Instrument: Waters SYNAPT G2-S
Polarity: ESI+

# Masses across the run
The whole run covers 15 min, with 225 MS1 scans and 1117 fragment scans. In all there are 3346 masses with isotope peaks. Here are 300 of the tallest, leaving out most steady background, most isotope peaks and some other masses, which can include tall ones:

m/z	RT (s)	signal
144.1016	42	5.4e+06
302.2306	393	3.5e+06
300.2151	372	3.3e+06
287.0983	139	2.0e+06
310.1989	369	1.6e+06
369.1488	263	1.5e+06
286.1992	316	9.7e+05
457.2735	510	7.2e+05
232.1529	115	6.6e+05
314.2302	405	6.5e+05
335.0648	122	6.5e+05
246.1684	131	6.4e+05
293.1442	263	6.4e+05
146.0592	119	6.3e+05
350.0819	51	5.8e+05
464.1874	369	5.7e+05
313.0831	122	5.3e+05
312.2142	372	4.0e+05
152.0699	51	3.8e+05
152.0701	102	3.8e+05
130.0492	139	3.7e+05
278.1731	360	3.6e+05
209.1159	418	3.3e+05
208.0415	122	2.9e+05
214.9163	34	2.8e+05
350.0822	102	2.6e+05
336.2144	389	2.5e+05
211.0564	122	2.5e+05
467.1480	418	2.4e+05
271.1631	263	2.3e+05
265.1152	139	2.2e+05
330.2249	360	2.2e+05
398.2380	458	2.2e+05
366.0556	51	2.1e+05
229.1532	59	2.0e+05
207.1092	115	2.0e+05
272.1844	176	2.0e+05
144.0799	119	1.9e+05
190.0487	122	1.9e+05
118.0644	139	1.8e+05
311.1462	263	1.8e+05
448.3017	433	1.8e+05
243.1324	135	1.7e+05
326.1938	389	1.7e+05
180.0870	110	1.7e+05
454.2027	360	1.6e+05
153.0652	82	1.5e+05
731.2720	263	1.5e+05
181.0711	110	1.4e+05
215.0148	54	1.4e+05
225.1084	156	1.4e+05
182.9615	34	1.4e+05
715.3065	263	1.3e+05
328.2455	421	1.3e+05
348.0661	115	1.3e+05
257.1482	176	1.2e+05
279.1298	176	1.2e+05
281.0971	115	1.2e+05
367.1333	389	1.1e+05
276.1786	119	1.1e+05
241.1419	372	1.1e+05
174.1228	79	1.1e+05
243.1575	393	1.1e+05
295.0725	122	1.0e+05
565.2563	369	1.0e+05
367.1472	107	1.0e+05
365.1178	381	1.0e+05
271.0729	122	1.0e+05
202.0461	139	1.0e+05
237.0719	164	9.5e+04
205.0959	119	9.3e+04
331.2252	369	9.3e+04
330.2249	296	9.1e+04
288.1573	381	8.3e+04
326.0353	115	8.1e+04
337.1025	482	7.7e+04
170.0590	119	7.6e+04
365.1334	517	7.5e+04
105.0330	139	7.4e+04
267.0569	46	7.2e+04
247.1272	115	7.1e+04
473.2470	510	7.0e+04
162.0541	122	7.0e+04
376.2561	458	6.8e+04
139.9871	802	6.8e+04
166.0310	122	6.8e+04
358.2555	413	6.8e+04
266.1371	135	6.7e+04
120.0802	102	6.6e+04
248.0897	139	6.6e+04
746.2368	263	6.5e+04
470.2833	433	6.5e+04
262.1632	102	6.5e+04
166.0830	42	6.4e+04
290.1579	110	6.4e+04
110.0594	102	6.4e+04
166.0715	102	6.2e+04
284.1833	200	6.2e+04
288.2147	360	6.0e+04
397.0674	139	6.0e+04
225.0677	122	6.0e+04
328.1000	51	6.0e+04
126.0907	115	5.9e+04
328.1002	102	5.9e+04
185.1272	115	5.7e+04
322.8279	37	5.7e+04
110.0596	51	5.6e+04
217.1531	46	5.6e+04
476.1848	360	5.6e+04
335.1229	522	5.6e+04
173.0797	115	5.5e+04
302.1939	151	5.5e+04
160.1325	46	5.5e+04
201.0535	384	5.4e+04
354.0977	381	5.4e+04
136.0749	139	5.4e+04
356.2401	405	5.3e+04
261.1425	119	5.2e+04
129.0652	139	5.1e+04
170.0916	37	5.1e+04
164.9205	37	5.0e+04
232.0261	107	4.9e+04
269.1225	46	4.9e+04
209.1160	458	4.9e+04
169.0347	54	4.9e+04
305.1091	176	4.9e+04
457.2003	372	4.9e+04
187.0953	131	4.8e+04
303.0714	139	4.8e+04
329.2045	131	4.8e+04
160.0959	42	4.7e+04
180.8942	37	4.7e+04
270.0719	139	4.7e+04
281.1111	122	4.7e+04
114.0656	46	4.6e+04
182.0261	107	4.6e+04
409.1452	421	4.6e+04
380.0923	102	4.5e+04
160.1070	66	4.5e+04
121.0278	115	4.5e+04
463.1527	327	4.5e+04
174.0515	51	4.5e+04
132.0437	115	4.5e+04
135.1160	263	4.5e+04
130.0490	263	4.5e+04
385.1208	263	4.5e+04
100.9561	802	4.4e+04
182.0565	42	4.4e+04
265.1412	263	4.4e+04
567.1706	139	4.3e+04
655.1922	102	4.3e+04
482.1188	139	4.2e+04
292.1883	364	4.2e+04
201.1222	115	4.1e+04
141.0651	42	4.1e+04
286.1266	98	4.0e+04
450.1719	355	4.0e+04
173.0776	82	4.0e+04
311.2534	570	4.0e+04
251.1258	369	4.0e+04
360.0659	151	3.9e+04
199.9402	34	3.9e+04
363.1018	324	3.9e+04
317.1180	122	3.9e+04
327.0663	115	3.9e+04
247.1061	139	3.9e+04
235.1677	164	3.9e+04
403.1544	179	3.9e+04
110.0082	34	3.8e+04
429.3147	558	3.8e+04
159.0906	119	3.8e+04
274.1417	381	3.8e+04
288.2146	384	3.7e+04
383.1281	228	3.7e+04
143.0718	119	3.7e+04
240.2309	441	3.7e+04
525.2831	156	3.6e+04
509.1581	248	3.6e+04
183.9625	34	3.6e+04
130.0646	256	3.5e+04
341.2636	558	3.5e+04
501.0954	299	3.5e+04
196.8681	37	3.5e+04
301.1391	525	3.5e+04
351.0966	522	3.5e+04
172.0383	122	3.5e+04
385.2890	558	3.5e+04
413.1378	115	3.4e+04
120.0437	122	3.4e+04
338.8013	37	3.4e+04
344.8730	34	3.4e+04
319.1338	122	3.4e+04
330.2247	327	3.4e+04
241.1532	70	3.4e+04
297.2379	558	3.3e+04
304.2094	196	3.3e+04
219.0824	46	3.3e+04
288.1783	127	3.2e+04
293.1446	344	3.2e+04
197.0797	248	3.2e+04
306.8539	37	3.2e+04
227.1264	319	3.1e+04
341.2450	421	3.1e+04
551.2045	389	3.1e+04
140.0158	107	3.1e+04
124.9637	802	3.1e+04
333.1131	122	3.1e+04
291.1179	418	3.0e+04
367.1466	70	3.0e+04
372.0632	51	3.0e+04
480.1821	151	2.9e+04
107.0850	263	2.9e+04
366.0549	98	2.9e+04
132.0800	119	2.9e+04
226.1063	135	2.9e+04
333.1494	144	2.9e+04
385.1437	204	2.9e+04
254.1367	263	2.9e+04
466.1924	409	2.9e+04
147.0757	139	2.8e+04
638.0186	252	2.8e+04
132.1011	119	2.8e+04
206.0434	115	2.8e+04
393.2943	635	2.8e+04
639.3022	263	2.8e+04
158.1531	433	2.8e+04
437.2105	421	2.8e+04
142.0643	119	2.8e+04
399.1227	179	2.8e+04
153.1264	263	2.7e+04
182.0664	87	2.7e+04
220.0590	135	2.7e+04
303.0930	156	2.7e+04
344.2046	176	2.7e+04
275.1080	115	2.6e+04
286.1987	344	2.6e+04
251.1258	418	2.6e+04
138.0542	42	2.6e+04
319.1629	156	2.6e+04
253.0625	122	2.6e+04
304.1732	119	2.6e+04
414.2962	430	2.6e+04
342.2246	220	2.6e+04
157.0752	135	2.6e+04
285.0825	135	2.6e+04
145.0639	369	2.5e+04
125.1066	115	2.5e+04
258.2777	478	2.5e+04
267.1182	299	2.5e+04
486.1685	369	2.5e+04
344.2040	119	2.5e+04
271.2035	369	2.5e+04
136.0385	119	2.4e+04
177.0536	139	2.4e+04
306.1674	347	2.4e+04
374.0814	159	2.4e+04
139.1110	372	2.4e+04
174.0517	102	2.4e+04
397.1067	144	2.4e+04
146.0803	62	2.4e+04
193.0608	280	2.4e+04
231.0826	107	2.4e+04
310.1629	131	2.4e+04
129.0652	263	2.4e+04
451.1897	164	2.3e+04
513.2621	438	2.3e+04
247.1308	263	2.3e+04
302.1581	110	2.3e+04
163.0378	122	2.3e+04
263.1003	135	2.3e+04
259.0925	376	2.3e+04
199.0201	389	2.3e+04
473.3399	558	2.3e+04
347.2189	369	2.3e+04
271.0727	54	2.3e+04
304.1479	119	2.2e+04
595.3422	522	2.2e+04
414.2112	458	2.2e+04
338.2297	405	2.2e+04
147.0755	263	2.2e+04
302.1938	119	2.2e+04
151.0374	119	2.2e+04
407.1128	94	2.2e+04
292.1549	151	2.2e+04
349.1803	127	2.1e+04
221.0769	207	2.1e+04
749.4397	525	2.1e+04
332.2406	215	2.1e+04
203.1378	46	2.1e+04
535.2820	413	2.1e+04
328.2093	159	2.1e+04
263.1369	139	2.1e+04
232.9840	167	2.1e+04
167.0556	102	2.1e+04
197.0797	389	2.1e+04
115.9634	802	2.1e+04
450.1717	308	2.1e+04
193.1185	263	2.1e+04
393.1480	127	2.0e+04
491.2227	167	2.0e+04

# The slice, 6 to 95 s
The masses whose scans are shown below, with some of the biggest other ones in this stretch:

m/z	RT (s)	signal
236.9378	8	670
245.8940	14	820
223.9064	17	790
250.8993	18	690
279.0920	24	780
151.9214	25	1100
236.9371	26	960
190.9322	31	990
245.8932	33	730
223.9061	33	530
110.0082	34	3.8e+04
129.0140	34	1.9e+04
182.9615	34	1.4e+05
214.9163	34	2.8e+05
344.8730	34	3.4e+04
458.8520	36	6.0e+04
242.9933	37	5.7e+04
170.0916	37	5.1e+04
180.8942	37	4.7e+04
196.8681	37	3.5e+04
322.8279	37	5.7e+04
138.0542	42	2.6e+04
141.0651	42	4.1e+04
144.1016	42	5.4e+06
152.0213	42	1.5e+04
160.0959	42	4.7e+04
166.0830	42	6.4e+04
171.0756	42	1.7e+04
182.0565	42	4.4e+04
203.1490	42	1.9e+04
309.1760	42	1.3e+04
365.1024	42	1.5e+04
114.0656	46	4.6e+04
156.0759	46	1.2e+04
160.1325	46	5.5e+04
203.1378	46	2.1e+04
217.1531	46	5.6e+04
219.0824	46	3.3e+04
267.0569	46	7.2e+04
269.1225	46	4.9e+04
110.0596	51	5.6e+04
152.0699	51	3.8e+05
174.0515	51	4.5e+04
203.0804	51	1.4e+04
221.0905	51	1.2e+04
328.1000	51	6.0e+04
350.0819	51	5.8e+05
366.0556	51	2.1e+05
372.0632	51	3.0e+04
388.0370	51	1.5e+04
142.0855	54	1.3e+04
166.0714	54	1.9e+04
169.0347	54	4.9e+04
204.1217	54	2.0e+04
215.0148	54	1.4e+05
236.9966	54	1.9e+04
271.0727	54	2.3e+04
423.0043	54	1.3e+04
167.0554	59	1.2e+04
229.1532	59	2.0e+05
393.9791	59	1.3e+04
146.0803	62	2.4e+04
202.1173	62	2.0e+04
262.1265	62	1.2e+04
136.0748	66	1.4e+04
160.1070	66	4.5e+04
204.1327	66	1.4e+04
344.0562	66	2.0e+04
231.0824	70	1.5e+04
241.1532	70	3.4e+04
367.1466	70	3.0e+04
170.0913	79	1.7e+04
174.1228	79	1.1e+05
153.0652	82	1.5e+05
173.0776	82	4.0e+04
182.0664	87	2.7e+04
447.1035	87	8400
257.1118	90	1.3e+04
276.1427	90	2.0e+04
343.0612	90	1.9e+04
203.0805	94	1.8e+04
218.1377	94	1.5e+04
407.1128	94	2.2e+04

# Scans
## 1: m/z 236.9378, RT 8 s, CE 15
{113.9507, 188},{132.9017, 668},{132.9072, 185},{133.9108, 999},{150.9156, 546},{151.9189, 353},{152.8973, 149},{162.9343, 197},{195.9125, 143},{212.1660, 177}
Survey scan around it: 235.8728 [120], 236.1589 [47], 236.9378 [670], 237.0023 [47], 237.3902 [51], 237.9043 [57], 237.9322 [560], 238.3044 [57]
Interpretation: Likely inorganic or metal-containing ion.

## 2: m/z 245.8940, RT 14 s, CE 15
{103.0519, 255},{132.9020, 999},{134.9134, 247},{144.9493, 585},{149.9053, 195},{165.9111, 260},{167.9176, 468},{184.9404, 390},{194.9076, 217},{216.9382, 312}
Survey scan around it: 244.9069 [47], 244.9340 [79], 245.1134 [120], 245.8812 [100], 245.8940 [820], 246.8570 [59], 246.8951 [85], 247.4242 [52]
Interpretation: Likely inorganic or metal-containing ion. This scan alone may not settle the call.

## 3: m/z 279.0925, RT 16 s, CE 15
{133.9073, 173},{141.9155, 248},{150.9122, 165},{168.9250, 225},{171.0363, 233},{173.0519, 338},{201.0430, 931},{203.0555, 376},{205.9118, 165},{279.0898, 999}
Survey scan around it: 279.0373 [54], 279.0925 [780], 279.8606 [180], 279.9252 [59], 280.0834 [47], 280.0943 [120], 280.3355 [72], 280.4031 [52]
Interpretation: Ion formula probably C18H16OP+. Some main peaks are unassigned, so the spectrum may be mixed.

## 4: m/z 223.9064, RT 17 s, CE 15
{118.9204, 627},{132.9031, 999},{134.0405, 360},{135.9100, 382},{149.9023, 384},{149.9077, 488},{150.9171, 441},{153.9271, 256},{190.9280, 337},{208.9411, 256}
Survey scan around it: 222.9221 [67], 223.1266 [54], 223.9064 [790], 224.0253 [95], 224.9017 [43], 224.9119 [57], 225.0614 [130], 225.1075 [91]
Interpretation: Likely inorganic or metal-containing ion. This scan alone may not settle the call.

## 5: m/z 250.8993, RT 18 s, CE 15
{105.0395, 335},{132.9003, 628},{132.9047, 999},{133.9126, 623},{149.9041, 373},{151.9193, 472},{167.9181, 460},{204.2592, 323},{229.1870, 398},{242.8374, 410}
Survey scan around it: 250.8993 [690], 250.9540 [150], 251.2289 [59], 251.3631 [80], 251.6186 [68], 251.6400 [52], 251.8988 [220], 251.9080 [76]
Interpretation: Likely inorganic or metal-containing ion. This scan alone may not settle the call.

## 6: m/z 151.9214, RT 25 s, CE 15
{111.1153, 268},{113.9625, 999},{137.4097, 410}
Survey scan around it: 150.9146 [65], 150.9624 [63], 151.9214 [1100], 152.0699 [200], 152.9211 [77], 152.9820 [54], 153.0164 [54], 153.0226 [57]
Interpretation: Likely inorganic or metal-containing ion. This scan alone may not settle the call.

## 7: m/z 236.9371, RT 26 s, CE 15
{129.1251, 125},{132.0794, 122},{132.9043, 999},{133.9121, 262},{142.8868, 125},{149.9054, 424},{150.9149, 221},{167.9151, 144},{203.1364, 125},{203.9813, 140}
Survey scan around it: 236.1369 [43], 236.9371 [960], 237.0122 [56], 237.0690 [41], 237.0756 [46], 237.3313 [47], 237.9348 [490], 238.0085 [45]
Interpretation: Likely inorganic or metal-containing ion. This scan alone may not settle the call.

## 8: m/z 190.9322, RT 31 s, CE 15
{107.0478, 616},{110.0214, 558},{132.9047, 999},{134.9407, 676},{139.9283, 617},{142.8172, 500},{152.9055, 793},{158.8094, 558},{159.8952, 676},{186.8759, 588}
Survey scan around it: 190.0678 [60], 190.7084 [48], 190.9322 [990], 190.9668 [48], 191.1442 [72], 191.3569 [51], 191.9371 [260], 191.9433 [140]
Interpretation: Likely inorganic or metal-containing ion. This scan alone may not settle the call.

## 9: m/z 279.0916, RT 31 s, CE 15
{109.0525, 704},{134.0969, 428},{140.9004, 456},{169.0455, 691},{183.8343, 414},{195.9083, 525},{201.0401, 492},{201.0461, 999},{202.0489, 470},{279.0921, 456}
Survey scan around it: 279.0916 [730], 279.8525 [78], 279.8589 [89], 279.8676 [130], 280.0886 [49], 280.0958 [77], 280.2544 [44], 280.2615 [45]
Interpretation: Mass differences fit C6H6 to 201.0461. Ion formula probably C18H16OP+. This scan alone may not settle the call. Some main peaks are unassigned, so the spectrum may be mixed.

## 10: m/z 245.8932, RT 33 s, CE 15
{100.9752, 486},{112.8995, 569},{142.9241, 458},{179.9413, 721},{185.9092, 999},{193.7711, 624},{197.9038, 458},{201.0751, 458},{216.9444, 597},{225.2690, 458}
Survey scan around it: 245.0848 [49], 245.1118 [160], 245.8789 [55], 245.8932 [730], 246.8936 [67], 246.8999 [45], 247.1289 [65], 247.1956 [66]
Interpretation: Likely inorganic or metal-containing ion. This scan alone may not settle the call.

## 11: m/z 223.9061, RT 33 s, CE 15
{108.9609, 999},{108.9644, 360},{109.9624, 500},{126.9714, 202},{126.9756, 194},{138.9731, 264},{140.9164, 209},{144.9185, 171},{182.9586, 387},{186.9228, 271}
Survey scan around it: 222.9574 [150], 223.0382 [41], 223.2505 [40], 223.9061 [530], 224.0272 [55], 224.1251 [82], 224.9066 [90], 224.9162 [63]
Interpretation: Likely inorganic or metal-containing ion. This scan alone may not settle the call.

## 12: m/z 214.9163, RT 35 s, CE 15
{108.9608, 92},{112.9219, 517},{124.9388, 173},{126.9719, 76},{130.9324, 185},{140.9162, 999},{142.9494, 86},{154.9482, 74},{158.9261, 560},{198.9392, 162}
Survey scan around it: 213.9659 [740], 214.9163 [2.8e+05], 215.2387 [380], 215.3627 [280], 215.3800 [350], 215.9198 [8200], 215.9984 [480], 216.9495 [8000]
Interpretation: Likely inorganic or metal-containing ion.

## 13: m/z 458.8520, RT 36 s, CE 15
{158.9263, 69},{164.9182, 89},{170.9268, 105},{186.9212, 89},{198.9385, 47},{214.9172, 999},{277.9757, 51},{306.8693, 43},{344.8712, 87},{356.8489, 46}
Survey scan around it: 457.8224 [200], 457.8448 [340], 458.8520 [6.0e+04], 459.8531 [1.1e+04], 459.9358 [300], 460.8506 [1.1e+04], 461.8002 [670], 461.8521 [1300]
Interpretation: Likely inorganic or metal-containing ion. This scan alone may not settle the call.

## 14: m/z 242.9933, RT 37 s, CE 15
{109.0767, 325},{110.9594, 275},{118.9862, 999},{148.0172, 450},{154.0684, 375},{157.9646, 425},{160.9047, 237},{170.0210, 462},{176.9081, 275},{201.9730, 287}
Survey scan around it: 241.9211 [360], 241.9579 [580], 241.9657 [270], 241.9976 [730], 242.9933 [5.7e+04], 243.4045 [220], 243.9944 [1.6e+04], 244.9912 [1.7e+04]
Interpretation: Likely inorganic or metal-containing ion. This scan alone may not settle the call.

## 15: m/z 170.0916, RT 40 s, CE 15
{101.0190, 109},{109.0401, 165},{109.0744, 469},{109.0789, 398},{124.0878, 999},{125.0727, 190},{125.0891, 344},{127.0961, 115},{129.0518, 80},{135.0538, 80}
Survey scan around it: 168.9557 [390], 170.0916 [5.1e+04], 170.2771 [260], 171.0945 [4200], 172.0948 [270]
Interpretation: Composition C7H12N3O2+; not identified further. This scan alone may not settle the call. Some main peaks are unassigned, so the spectrum may be mixed.

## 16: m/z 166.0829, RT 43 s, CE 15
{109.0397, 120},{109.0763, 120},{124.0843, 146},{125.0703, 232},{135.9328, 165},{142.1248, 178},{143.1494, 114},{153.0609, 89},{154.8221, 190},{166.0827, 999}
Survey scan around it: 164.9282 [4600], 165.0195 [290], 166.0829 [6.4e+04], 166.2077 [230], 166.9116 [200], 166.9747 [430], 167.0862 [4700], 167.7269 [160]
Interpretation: Ion formula probably C7H13NNaO2+. This scan alone may not settle the call. Some main peaks are unassigned, so the spectrum may be mixed.

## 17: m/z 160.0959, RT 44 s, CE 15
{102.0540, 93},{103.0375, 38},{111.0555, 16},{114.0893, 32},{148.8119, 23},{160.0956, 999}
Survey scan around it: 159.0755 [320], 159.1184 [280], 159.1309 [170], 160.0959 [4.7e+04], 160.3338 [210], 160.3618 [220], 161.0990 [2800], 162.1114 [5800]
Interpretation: Ion formula probably C7H14NO3+.

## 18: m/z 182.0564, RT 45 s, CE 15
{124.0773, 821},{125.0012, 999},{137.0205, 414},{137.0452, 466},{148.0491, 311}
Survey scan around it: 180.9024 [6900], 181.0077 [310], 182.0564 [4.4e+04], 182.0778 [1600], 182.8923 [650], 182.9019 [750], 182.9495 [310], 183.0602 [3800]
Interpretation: Elutes with scan 16, and the two masses fit one molecule, C7H13NO2, as [M+Na]+ there and [M+K]+ here. That would make the ion C7H13KNO2+.

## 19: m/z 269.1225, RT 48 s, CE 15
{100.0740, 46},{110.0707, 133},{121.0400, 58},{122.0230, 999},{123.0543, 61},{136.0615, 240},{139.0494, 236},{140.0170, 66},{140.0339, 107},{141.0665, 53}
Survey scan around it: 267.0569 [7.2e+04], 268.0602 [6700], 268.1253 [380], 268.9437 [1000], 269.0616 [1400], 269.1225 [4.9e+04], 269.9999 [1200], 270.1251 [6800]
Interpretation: Ion formula probably C11H17N4O4+.

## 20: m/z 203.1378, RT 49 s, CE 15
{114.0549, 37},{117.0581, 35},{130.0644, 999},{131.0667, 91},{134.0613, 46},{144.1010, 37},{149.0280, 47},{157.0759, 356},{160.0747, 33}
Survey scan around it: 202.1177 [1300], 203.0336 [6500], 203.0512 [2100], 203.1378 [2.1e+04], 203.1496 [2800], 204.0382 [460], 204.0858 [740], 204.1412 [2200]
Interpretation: Ion formula probably C9H19N2O3+. This scan alone may not settle the call. Some main peaks are unassigned, so the spectrum may be mixed.

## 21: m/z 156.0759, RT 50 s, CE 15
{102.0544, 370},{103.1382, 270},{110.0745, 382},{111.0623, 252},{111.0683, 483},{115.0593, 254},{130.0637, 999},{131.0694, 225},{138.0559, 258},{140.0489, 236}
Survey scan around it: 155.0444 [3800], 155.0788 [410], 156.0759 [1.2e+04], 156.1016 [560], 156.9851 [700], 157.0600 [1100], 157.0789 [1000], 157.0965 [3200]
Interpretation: Ion formula probably C6H10N3O2+. Possibly formed in the source. Some main peaks are unassigned, so the spectrum may be mixed.

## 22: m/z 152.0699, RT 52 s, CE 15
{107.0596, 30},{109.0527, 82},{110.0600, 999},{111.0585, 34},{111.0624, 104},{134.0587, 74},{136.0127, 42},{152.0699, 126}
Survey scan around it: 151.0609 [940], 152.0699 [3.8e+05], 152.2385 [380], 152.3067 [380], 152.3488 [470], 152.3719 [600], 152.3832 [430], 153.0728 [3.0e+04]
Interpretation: Mass differences fit C2H2O to 110.0600. Likely formula C8H9NO2 ([M+H]+, ion C8H10NO2+). This scan alone may not settle the call.

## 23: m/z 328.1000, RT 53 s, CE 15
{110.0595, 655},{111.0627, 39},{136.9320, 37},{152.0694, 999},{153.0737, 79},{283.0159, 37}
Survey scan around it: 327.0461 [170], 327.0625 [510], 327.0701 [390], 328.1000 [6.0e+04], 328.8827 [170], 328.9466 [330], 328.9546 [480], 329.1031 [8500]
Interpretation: Mass differences fit C6H8O6 to 152.0694. [M+H]+ of C14H17NO8; a weak lead is Acetaminophen glucuronide, CC(=O)Nc1ccc(OC2OC(C(=O)O)C(O)C(O)C2O)cc1 or something close to it. Likely class: Organooxygen compounds.

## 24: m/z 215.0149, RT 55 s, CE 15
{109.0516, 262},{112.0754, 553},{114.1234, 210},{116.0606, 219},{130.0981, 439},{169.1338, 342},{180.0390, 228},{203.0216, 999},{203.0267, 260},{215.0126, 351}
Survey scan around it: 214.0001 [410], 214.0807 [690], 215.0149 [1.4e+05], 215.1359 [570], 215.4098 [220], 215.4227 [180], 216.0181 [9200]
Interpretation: No confident formula. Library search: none.

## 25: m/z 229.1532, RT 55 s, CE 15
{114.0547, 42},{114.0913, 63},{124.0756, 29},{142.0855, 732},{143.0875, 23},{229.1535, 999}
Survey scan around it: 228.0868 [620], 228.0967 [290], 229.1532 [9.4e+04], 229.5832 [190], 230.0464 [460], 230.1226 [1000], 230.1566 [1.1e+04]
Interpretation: Tentatively Tmap, CC(C(=O)N1CCCC1C(=O)[O-])[N+](C)(C)C (C11H21N2O3, [M]+).
Chance of each structure: Tmap, CC(C(=O)N1CCCC1C(=O)[O-])[N+](C)(C)C as [M]+, p=0.68 | C[N+](C)(C)CCC(=O)N1CCCC1C(=O)O as [M]+ (in silico), p=0.03 | other, p=0.29

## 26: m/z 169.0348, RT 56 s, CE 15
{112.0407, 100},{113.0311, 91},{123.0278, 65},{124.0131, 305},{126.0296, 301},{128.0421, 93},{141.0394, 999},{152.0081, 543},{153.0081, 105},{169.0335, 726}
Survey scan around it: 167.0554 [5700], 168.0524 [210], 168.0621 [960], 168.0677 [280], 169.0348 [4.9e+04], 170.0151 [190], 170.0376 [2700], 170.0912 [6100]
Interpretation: Mass differences fit NH3 to 152.0081, CO to 141.0394, HNCO to 126.0296, CH3NO to 124.0131. Formula candidates: C5H5N4O3+ 0.92. Top candidate: [M+H]+ of C5H4N4O3. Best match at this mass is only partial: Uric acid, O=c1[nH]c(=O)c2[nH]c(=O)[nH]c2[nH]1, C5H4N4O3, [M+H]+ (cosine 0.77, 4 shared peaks).

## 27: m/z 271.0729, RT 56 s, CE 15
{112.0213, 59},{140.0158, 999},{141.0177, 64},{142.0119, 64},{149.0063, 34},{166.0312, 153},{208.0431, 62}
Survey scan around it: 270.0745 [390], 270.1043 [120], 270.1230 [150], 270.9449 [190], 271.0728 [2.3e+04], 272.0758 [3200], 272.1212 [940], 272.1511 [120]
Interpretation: Tentatively 3-(Cystein-S-yl)paracetamol, CC(=O)Nc1ccc(O)c(SCC(N)C(=O)O)c1 (C11H14N2O4S, [M+H]+). Likely class: Carboxylic acids and derivatives.
Chance of each structure for C11H14N2O4S [M+H]+: 3-(Cystein-S-yl)paracetamol, CC(=O)Nc1ccc(O)c(SCC(N)C(=O)O)c1, p=0.51 | other, p=0.49

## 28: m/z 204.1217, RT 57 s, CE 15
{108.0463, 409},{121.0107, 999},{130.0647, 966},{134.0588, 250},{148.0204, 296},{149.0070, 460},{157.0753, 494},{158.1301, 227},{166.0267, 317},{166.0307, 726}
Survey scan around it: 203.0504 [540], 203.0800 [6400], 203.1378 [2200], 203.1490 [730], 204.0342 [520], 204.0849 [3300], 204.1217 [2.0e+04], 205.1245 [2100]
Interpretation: Ion formula probably C9H18NO4+. This scan alone may not settle the call. Some main peaks are unassigned, so the spectrum may be mixed.

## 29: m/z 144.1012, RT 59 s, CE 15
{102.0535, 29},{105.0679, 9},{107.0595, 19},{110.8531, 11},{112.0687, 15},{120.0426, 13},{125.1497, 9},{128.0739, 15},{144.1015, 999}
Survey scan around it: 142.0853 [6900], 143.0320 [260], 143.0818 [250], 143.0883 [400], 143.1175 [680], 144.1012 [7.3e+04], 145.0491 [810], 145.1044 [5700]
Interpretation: This mass peaks at the same time as that of scan 16, and together they fit one molecule, C7H13NO2, as [M+Na]+ there and [M+H]+ here. The ion is then C7H14NO2+.

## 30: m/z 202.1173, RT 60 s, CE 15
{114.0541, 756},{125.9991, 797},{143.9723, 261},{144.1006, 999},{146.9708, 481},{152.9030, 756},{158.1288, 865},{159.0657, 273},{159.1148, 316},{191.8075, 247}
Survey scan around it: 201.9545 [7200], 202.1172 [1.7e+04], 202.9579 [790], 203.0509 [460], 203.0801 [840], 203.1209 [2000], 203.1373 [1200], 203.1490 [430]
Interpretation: Mass differences fit CO2 to 158.1288. No confident formula. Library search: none.

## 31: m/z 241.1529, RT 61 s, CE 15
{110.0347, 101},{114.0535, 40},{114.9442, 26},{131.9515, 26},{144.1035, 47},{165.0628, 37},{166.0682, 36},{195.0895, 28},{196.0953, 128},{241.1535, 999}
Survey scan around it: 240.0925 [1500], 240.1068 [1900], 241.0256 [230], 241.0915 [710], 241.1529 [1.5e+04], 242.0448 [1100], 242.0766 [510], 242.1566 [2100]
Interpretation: Mass differences fit C2H7N to 196.0953. Ion formula probably C12H21N2O3+. This scan alone may not settle the call.

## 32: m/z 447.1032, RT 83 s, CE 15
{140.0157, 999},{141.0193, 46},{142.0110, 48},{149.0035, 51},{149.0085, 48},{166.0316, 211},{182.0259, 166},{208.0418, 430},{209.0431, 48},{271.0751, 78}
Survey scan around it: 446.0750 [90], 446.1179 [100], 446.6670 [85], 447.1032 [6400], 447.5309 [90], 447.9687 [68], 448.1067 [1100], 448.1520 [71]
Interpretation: Fragments: 208.0418 C10H10NO2S+, 166.0316 C8H8NOS+, 140.0157 C6H6NOS+. Likely formula C17H22N2O10S ([M+H]+, ion C17H23N2O10S+). Likely class: Carboxylic acids and derivatives.
Chance of each structure for C17H22N2O10S [M+H]+: CC(=O)Nc1ccc(OC2OC(C(=O)O)C(O)C(O)C2O)c(SCC(N)C(=O)O)c1 (in silico), p=0.09 | CC(=O)Nc1ccc(O)c(SCC(N)C(=O)OC2OC(C(=O)O)C(O)C(O)C2O)c1 (in silico), p=0.03 | other, p=0.88

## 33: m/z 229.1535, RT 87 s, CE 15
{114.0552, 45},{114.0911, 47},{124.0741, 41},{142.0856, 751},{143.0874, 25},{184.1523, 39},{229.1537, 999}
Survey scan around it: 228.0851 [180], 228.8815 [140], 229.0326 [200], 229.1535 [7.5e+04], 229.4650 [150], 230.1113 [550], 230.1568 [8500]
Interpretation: Tentatively Tmap, CC(C(=O)N1CCCC1C(=O)[O-])[N+](C)(C)C (C11H21N2O3, [M]+). This scan alone may not settle the call.
Chance of each structure for C11H20N2O3 [M]+: Tmap, CC(C(=O)N1CCCC1C(=O)[O-])[N+](C)(C)C, p=0.63 | other, p=0.37

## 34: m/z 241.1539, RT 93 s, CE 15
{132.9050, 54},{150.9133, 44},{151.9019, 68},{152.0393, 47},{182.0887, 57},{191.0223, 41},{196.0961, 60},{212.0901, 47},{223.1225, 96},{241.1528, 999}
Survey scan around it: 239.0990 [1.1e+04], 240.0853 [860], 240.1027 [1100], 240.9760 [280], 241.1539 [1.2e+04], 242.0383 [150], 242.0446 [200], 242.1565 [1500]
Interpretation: Mass differences fit C2H7N to 196.0961. Ion formula probably C12H21N2O3+. This scan alone may not settle the call.

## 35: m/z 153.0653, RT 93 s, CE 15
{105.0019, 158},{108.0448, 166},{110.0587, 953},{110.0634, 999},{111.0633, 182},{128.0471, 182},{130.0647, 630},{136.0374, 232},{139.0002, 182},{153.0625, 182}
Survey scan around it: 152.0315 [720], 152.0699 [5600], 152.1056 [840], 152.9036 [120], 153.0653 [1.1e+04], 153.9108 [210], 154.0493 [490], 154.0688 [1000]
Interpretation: Mass differences fit HNCO to 110.0587, CH3NO to 108.0448. Ion formula probably C7H9N2O2+. Some main peaks are unassigned, so the spectrum may be mixed.

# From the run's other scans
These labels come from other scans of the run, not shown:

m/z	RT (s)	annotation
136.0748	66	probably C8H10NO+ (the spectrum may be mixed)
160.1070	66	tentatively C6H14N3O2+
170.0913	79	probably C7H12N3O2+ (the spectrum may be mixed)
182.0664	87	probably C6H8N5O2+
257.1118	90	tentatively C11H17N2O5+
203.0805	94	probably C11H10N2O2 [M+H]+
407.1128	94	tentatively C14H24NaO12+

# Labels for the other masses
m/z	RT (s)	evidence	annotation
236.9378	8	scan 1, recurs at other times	probably an inorganic or metal-containing ion (perhaps background, or a peak's tail)
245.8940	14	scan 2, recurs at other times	probably an inorganic or metal-containing ion (perhaps background, or a peak's tail)
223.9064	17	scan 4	probably an inorganic or metal-containing ion
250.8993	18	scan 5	probably an inorganic or metal-containing ion
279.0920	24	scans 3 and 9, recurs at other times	tentatively C18H16OP+ (the spectrum may be mixed) (perhaps background, or a peak's tail)
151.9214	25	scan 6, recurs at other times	probably an inorganic or metal-containing ion (perhaps background, or a peak's tail)
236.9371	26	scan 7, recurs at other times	probably an inorganic or metal-containing ion (perhaps background, or a peak's tail)
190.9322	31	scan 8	probably an inorganic or metal-containing ion
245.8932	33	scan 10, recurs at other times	probably an inorganic or metal-containing ion (perhaps background, or a peak's tail)
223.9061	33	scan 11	probably an inorganic or metal-containing ion
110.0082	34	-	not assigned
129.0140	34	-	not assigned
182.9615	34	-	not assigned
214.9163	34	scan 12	probably an inorganic or metal-containing ion
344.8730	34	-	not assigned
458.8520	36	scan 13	probably an inorganic or metal-containing ion
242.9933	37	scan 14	probably an inorganic or metal-containing ion
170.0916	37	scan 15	probably C7H12N3O2+ (the spectrum may be mixed)
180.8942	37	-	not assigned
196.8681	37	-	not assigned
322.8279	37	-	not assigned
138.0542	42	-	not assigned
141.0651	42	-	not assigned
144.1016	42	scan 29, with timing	probably [M+H]+ of the molecule that gives 166.0830 (tentatively C7H13NO2)
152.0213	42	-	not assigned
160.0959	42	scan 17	tentatively C7H14NO3+
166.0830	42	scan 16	tentatively C7H13NNaO2+ (the spectrum may be mixed), which with 144.1016, 182.0565 and 309.1760 fits [M+Na]+ of C7H13NO2
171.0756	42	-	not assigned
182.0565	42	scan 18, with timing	probably [M+K]+ of the molecule that gives 166.0830 (tentatively C7H13NO2)
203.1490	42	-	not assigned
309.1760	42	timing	probably [2M+Na]+ of the molecule that gives 166.0830 (tentatively C7H13NO2)
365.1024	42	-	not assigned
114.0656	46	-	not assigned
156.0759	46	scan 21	tentatively C6H10N3O2+ (the spectrum may be mixed)
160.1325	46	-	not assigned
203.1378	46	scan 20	tentatively C9H19N2O3+ (the spectrum may be mixed)
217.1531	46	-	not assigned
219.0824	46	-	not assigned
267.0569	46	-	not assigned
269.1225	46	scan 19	tentatively C11H17N4O4+
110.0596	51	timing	probably an in-source fragment of the molecule that gives 152.0699 (C8H9NO2)
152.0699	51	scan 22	probably C8H9NO2 [M+H]+
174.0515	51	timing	probably [M+Na]+ of the molecule that gives 152.0699 (C8H9NO2)
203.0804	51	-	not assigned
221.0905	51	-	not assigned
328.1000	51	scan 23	tentatively Acetaminophen glucuronide or an isomer, C14H17NO8 [M+H]+
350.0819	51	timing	probably [M+Na]+ of the molecule that gives 328.1000 (tentatively Acetaminophen glucuronide or an isomer)
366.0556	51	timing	probably [M+K]+ of the molecule that gives 328.1000 (tentatively Acetaminophen glucuronide or an isomer)
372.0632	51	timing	probably [M+2Na-H]+ of the molecule that gives 328.1000 (tentatively Acetaminophen glucuronide or an isomer)
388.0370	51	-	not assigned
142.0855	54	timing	probably an in-source fragment of the molecule that gives 229.1532 (tentatively Tmap)
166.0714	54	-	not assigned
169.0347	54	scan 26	not assigned
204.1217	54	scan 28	tentatively C9H18NO4+ (the spectrum may be mixed)
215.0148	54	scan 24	not assigned
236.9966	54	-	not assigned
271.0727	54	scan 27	tentatively 3-(Cystein-S-yl)paracetamol, C11H14N2O4S [M+H]+
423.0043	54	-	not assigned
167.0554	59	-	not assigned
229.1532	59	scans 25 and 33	tentatively Tmap, C11H21N2O3 [M]+
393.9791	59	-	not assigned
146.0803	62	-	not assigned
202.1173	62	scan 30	not assigned
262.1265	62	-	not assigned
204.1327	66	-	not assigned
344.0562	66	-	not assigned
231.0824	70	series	probably a PEG-type polymer or detergent, one of a series with steps of C2H4O
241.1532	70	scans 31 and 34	tentatively C12H21N2O3+
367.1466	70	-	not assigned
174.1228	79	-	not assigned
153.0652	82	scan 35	tentatively C7H9N2O2+ (the spectrum may be mixed)
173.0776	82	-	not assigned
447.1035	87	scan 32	probably C17H22N2O10S [M+H]+
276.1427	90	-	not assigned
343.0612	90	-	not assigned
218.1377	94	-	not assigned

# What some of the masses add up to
- At 42 s, 4 masses probably come from one molecule, C7H13NO2: 166.0830 [M+Na]+, 144.1016 [M+H]+, 182.0565 [M+K]+ and 309.1760 [2M+Na]+.
- At 51 s, 4 masses probably come from one molecule, tentatively Acetaminophen glucuronide or an isomer (C14H17NO8): 328.1000 [M+H]+, 350.0819 [M+Na]+, 366.0556 [M+K]+ and 372.0632 [M+2Na-H]+.
- At 51 s, 3 masses probably come from one molecule, C8H9NO2: 152.0699 [M+H]+, 174.0515 [M+Na]+ and 110.0596 fragment.
- At 59 s, 2 masses probably come from one molecule, tentatively Tmap (C11H21N2O3): 229.1532 [M]+ and 142.0855 fragment.